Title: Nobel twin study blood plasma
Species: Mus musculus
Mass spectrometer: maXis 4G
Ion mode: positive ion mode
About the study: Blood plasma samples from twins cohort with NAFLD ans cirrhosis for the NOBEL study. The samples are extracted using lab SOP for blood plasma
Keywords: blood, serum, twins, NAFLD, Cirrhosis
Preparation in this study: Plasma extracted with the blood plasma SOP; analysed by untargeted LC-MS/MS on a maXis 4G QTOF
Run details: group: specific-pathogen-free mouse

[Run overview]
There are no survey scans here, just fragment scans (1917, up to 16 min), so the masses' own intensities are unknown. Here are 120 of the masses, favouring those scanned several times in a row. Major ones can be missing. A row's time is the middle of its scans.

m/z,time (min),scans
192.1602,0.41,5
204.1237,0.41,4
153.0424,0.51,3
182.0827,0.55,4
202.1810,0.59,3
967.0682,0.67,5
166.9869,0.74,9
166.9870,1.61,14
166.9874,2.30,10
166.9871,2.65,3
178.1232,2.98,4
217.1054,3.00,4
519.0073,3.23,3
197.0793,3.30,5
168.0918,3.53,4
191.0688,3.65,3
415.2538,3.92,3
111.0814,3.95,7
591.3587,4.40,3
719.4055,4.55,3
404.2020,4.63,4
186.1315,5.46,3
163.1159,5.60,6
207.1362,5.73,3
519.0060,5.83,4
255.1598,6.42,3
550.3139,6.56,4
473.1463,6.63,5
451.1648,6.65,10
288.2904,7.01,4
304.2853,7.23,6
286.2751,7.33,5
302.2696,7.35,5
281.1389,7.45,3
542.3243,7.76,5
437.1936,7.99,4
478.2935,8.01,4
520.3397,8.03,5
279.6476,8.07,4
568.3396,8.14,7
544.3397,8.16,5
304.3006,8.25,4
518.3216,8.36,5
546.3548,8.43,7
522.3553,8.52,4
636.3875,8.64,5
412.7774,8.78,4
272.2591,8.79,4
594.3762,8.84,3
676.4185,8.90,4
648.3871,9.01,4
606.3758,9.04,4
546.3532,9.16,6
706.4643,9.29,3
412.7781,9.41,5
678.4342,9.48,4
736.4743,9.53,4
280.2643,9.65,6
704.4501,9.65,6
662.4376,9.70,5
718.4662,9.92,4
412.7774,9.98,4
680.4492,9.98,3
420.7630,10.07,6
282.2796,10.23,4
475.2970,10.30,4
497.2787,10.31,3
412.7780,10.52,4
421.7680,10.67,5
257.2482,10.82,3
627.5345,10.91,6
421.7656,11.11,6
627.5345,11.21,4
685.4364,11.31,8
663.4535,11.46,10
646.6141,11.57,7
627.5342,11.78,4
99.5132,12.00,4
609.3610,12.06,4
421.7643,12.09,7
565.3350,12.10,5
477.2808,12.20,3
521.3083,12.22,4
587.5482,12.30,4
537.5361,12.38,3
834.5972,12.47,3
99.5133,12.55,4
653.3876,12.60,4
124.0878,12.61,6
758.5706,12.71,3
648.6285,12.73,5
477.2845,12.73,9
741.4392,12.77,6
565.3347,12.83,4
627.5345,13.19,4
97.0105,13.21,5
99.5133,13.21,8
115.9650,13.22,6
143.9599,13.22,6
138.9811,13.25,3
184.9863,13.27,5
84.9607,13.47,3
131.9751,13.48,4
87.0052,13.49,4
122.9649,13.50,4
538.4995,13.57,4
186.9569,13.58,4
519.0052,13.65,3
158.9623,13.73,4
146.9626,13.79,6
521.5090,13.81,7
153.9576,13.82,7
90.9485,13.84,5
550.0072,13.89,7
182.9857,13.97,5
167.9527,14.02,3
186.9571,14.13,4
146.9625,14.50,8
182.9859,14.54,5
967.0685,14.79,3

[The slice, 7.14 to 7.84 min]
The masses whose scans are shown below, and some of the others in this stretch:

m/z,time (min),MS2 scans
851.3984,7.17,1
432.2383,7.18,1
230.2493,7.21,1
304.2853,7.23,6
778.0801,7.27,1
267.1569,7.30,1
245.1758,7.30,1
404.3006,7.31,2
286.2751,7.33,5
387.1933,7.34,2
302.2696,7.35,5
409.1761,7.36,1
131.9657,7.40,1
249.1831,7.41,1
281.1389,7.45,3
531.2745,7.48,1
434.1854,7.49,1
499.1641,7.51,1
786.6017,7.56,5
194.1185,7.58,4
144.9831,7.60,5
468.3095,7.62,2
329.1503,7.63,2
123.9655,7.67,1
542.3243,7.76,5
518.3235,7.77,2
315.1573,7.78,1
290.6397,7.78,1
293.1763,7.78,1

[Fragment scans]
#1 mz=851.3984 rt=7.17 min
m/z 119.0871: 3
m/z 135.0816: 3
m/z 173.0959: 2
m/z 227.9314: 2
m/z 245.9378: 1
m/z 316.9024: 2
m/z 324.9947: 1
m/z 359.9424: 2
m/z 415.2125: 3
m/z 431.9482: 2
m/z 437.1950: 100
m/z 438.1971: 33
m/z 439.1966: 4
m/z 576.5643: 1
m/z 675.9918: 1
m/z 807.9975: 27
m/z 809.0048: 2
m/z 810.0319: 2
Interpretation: Tentative composition C48H60NaO12+. (p = 0.79)

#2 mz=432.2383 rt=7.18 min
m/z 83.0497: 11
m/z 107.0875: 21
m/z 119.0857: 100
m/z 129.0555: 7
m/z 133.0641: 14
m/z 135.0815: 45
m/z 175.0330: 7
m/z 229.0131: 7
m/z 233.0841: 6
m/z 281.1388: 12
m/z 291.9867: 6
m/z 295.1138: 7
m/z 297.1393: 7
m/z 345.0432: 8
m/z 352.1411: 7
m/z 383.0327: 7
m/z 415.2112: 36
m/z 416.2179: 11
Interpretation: Ion formula C24H34NO6+; adduct and structure open. (p = 0.95).
Peak formulas, by exact mass: m/z 83.0497 C5H7O+ | m/z 119.0857 C9H11+ | m/z 129.0555 C6H9O3+ | m/z 135.0815 C9H11O+ | m/z 281.1388 C15H21O5+

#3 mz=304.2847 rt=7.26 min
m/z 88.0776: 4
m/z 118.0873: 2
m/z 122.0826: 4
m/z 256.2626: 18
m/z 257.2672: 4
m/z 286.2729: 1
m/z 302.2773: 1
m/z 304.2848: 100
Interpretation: Tentative composition C17H38NO3+. A better scan would help confirm this.

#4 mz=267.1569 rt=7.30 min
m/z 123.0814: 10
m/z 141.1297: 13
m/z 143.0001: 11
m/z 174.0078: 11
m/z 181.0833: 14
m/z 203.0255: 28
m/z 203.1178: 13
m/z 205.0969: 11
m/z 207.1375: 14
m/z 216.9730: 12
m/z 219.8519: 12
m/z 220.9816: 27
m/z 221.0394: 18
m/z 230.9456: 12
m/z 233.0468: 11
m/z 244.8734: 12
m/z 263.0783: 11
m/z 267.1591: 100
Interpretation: Ion formula C13H24NaO4+; adduct and structure open. This ion alone may not settle the call. Much of the strong signal is not assigned to this ion.

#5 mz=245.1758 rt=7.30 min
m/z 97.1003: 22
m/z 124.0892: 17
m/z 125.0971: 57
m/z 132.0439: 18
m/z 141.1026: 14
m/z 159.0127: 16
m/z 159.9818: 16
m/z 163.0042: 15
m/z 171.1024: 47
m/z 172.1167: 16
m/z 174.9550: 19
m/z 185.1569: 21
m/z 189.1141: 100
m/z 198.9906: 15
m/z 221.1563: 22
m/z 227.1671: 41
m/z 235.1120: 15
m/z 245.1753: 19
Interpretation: Ion formula C13H25O4+; adduct and structure open. A better scan would help confirm this.

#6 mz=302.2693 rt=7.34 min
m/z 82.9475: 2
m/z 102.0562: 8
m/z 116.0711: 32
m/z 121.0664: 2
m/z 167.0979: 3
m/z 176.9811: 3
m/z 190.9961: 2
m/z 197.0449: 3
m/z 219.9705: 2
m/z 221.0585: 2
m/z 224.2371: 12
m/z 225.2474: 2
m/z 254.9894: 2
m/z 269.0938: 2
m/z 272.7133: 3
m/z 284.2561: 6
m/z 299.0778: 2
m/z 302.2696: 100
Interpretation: Ion formula C17H36NO3+; adduct and structure open. (p = 0.98).
Peak formulas, by exact mass: m/z 102.0562 C4H8NO2+ | m/z 116.0711 C5H10NO2+ | m/z 121.0664 C8H9O+ | m/z 302.2696 C17H36NO3+ precursor
Candidates for C17H32O3 [M+NH4]+, with the chance of each: 2-tetradecyloxirane-2-carboxylic acid, CCCCCCCCCCCCCCC1(C(=O)O)CO1, p=0.07 | none of these, p=0.93

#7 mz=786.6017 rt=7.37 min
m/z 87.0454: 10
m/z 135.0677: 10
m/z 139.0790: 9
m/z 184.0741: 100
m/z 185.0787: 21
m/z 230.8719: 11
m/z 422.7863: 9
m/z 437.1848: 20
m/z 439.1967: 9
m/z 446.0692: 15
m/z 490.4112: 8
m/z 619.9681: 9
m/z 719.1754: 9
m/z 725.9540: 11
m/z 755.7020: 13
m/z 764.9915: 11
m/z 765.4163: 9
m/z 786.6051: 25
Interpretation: Lipid: PC 36:2 (C44H84NO8P, [M+H]+).
Peak formulas, by exact mass: m/z 87.0454 C4H7O2+ | m/z 135.0677 C8H9NO+• | m/z 184.0741 C5H15NO4P+ | m/z 786.6051 C44H85NO8P+ precursor

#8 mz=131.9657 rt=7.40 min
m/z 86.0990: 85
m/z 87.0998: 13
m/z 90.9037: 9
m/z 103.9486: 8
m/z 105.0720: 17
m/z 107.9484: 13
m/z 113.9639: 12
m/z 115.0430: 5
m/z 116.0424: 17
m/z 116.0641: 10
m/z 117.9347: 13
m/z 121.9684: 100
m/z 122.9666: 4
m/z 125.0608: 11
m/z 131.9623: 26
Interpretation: Reads as inorganic or metal-containing ion. A better scan would help confirm this. (p = 0.69)

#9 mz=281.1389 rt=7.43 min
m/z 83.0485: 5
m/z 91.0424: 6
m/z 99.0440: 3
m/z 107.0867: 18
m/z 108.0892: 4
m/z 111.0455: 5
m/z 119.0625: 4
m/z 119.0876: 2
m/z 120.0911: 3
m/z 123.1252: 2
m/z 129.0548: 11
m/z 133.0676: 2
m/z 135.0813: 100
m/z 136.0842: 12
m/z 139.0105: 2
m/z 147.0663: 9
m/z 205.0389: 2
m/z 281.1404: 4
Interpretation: Ion formula C15H21O5+; adduct and structure open. (p = 0.99).
Peak formulas, by exact mass: m/z 107.0867 C8H11+ | m/z 111.0455 C6H7O2+ | m/z 129.0548 C6H9O3+ | m/z 135.0813 C9H11O+ | m/z 147.0663 C6H11O4+ | m/z 281.1404 C15H21O5+ precursor
Candidates for C15H22O6 [M+H-H2O]+, with the chance of each: Cc1ccc(C2OC(CO)C(O)C(C(O)CO)O2)cc1C, p=0.09 | Cc1ccc(C2OCC(O)C(C(O)C(O)CO)O2)c(C)c1, p=0.05 | none of these, p=0.86

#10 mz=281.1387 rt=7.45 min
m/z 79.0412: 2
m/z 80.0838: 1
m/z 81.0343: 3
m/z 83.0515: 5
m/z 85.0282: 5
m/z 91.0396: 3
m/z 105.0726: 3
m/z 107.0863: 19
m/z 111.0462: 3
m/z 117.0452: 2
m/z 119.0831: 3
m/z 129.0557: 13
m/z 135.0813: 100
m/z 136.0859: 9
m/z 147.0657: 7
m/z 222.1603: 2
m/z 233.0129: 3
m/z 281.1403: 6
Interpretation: Ion formula C15H21O5+; adduct and structure open. (p = 0.99).
Peak formulas, by exact mass: m/z 85.0282 C4H5O2+ | m/z 107.0863 C8H11+ | m/z 129.0557 C6H9O3+ | m/z 135.0813 C9H11O+ | m/z 147.0657 C6H11O4+ | m/z 281.1403 C15H21O5+ precursor
Candidates for C15H22O6 [M+H-H2O]+, with the chance of each: Cc1ccc(C2OC(CO)C(O)C(C(O)CO)O2)cc1C, p=0.09 | Cc1ccc(C2OCC(O)C(C(O)C(O)CO)O2)c(C)c1, p=0.05 | none of these, p=0.86

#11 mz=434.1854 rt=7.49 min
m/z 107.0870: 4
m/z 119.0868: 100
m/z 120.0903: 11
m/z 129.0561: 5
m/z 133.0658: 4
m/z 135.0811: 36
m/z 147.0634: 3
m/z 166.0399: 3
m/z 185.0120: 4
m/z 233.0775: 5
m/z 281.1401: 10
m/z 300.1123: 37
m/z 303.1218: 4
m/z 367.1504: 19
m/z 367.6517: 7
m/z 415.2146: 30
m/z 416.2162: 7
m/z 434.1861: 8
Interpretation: Fragments with one fitting formula: 129.0561 C6H9O3+, 119.0868 C9H11+.

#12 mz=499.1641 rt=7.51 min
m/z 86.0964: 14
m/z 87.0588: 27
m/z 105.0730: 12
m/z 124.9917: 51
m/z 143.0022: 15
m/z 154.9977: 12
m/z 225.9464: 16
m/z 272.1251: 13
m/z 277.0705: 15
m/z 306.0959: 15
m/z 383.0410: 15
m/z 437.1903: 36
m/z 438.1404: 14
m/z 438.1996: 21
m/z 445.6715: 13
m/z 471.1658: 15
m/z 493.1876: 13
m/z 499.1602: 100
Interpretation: Fragments with one fitting formula: 86.0964 C5H12N+. Often a marker: 86.0964 (leucine or isoleucine immonium); isomers are possible.

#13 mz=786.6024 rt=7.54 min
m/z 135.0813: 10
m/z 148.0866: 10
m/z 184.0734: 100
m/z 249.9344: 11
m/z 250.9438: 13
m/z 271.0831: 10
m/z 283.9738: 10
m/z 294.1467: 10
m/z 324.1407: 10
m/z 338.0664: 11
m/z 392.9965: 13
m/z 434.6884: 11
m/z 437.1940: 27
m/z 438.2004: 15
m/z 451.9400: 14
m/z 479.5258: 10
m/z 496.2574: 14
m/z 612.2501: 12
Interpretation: phosphatidylcholine; PC 36:2; C44H84NO8P; [M+H]+.
Peak formulas, by exact mass: m/z 135.0813 C9H11O+ | m/z 294.1467 C12H25NO5P+

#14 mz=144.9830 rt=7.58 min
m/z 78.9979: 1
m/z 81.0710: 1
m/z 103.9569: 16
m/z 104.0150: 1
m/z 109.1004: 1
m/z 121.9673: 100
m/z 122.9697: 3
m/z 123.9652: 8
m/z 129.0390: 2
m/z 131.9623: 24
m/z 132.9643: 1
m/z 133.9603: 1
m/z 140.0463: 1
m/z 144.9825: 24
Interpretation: Reads as inorganic or metal-containing ion. A better scan would help confirm this. (p = 0.62)

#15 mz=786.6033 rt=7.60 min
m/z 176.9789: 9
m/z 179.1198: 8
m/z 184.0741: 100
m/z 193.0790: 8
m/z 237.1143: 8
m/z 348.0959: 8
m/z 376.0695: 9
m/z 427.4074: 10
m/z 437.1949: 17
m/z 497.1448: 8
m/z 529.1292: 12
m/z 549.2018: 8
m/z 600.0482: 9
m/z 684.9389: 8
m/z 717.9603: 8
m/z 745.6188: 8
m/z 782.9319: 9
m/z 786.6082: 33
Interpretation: PC 36:2, C44H84NO8P, [M+H]+; phosphatidylcholine by its class-specific fragments. Only the total of carbons and double bonds is known.
Peak formulas, by exact mass: m/z 184.0741 C5H15NO4P+ | m/z 237.1143 C13H17O4+ | m/z 786.6082 C44H85NO8P+ precursor

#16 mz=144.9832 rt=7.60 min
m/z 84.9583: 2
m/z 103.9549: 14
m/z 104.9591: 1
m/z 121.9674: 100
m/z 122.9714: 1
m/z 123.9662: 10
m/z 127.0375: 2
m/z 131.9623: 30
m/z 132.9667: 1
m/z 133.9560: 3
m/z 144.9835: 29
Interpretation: Tentative composition C5H2N2NaS+. This spectrum alone may not be enough to confirm it. Much of the strong signal is not assigned to this ion.

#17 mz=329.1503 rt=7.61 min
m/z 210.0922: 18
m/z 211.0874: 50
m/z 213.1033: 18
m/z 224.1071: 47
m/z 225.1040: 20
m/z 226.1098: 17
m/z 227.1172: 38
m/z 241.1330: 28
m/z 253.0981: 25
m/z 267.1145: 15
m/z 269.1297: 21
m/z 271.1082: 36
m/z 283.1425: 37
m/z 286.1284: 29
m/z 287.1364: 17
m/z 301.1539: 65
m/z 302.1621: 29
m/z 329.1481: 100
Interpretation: Losses from the precursor: C2H4O2 to 269.1297.

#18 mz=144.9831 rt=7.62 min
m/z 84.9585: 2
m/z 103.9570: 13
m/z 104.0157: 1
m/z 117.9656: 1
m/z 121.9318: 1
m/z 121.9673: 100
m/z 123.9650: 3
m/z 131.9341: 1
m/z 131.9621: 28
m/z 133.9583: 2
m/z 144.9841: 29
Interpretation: Reads as inorganic or metal-containing ion. A better scan would help confirm this. (p = 0.51)

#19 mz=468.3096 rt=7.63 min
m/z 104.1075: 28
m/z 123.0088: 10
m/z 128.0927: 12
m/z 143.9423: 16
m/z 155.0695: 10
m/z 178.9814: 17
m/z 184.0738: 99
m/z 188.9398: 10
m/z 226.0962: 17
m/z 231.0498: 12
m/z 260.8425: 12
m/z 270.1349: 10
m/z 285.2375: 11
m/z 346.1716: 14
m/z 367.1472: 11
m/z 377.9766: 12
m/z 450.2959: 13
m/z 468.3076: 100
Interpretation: LPC 14:0, C22H46NO7P, [M+H]+; lysophosphatidylcholine by its class-specific fragments.
Peak formulas, by exact mass: m/z 104.1075 C5H14NO+ | m/z 184.0738 C5H15NO4P+ | m/z 468.3076 C22H47NO7P+ precursor

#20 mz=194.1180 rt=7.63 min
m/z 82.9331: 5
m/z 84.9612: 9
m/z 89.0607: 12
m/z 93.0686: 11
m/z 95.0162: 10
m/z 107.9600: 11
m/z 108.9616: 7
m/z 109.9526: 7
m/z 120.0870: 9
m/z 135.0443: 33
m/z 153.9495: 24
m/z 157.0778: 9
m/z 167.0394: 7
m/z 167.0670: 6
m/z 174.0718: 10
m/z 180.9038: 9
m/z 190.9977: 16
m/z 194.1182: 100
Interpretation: Tentative composition C11H16NO2+.

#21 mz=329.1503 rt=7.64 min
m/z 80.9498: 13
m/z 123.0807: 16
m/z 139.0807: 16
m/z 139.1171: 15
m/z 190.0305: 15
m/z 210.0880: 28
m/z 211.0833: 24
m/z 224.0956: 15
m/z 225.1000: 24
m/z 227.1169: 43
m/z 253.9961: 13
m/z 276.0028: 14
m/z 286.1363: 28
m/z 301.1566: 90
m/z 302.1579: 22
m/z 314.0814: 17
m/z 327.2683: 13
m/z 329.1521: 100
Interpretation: Tentative composition C18H21N2O4+. A better scan would help confirm this.

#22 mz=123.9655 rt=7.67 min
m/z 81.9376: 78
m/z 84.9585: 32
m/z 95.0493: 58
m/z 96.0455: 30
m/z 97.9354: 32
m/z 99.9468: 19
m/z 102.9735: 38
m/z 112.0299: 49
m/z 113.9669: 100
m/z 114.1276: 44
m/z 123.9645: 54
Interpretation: Reads as inorganic or metal-containing ion. (p = 0.65)

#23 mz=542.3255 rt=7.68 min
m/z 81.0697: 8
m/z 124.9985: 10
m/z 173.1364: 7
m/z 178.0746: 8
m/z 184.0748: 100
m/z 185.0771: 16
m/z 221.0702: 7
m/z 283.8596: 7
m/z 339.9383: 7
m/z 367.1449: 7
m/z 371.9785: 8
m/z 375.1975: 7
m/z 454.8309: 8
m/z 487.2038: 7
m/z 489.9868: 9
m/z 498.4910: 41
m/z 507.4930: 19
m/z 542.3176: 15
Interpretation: A weak lead: LPC 20:5, C28H48NO7P, [M+H]+. (p = 0.58).
Peak formulas, by exact mass: m/z 81.0697 C6H9+ | m/z 184.0748 C5H15NO4P+

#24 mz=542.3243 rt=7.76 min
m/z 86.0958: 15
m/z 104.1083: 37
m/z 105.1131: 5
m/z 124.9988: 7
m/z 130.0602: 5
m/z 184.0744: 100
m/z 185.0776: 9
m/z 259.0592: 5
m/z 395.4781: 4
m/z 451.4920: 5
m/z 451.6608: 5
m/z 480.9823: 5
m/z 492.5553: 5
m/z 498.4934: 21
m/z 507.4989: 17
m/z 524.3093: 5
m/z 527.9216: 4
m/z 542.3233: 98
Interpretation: LPC 20:5, C28H48NO7P, [M+H]+; lysophosphatidylcholine by its class-specific fragments.
Peak formulas, by exact mass: m/z 104.1083 C5H14NO+ | m/z 184.0744 C5H15NO4P+ | m/z 542.3233 C28H49NO7P+ precursor

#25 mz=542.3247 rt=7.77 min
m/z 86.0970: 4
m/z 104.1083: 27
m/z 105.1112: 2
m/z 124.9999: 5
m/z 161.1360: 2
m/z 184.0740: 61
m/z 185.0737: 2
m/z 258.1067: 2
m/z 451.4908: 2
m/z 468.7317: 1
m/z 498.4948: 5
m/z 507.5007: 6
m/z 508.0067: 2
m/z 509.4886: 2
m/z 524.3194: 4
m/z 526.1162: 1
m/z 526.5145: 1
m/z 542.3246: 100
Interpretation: LPC 20:5, C28H48NO7P, [M+H]+; lysophosphatidylcholine by its class-specific fragments. Double-bond position and branching are not determined.
Peak formulas, by exact mass: m/z 86.0970 C5H12N+ | m/z 104.1083 C5H14NO+ | m/z 124.9999 C2H6O4P+ | m/z 184.0740 C5H15NO4P+ | m/z 524.3194 C28H47NO6P+ (H2O lost) | m/z 542.3246 C28H49NO7P+ precursor

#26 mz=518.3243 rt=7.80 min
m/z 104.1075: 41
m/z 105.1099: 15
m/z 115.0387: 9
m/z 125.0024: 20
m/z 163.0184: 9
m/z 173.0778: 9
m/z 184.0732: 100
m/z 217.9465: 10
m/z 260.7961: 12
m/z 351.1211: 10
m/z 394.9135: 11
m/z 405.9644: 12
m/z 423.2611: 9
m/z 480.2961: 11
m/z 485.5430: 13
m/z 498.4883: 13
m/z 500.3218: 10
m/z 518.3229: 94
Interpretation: lysophosphatidylcholine; LPC 18:3; C26H48NO7P; [M+H]+.
Peak formulas, by exact mass: m/z 104.1075 C5H14NO+ | m/z 115.0387 C5H7O3+ | m/z 518.3229 C26H49NO7P+ precursor

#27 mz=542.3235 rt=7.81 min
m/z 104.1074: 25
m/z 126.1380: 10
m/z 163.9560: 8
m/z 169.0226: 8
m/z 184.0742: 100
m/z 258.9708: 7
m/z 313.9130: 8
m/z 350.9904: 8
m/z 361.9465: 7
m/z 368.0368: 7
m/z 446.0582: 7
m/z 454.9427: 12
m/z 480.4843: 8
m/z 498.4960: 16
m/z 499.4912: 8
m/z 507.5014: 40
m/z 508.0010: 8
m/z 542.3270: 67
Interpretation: LPC 20:5, C28H48NO7P, [M+H]+; lysophosphatidylcholine by its class-specific fragments. Double-bond position and branching are not determined.
Peak formulas, by exact mass: m/z 104.1074 C5H14NO+ | m/z 184.0742 C5H15NO4P+ | m/z 542.3270 C28H49NO7P+ precursor

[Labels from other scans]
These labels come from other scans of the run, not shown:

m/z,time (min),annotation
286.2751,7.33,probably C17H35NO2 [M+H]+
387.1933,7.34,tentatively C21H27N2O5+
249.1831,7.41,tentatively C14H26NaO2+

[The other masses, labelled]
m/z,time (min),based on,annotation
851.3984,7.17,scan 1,tentatively C48H60NaO12+
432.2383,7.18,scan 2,C24H34NO6+
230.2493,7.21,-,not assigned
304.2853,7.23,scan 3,tentatively C17H38NO3+
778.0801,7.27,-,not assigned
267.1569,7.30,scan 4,probably C13H24NaO4+ (the spectrum may be mixed)
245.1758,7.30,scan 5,probably C13H25O4+
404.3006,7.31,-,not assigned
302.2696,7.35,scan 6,C17H36NO3+
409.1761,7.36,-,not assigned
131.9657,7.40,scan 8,probably an inorganic or metal-containing ion
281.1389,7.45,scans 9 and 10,C15H21O5+
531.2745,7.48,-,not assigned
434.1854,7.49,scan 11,not assigned
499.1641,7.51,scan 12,not assigned
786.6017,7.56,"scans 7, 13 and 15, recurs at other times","PC 36:2, C44H84NO8P [M+H]+ (perhaps background, or a peak's tail)"
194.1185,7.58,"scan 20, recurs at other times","tentatively C11H16NO2+ (perhaps background, or a peak's tail)"
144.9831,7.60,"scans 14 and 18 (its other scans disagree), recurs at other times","probably an inorganic or metal-containing ion (perhaps background, or a peak's tail)"
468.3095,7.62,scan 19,"LPC 14:0, C22H46NO7P [M+H]+"
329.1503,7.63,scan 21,tentatively C18H21N2O4+
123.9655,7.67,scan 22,probably an inorganic or metal-containing ion
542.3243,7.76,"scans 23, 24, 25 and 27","LPC 20:5, C28H48NO7P [M+H]+"
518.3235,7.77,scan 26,"LPC 18:3, C26H48NO7P [M+H]+"
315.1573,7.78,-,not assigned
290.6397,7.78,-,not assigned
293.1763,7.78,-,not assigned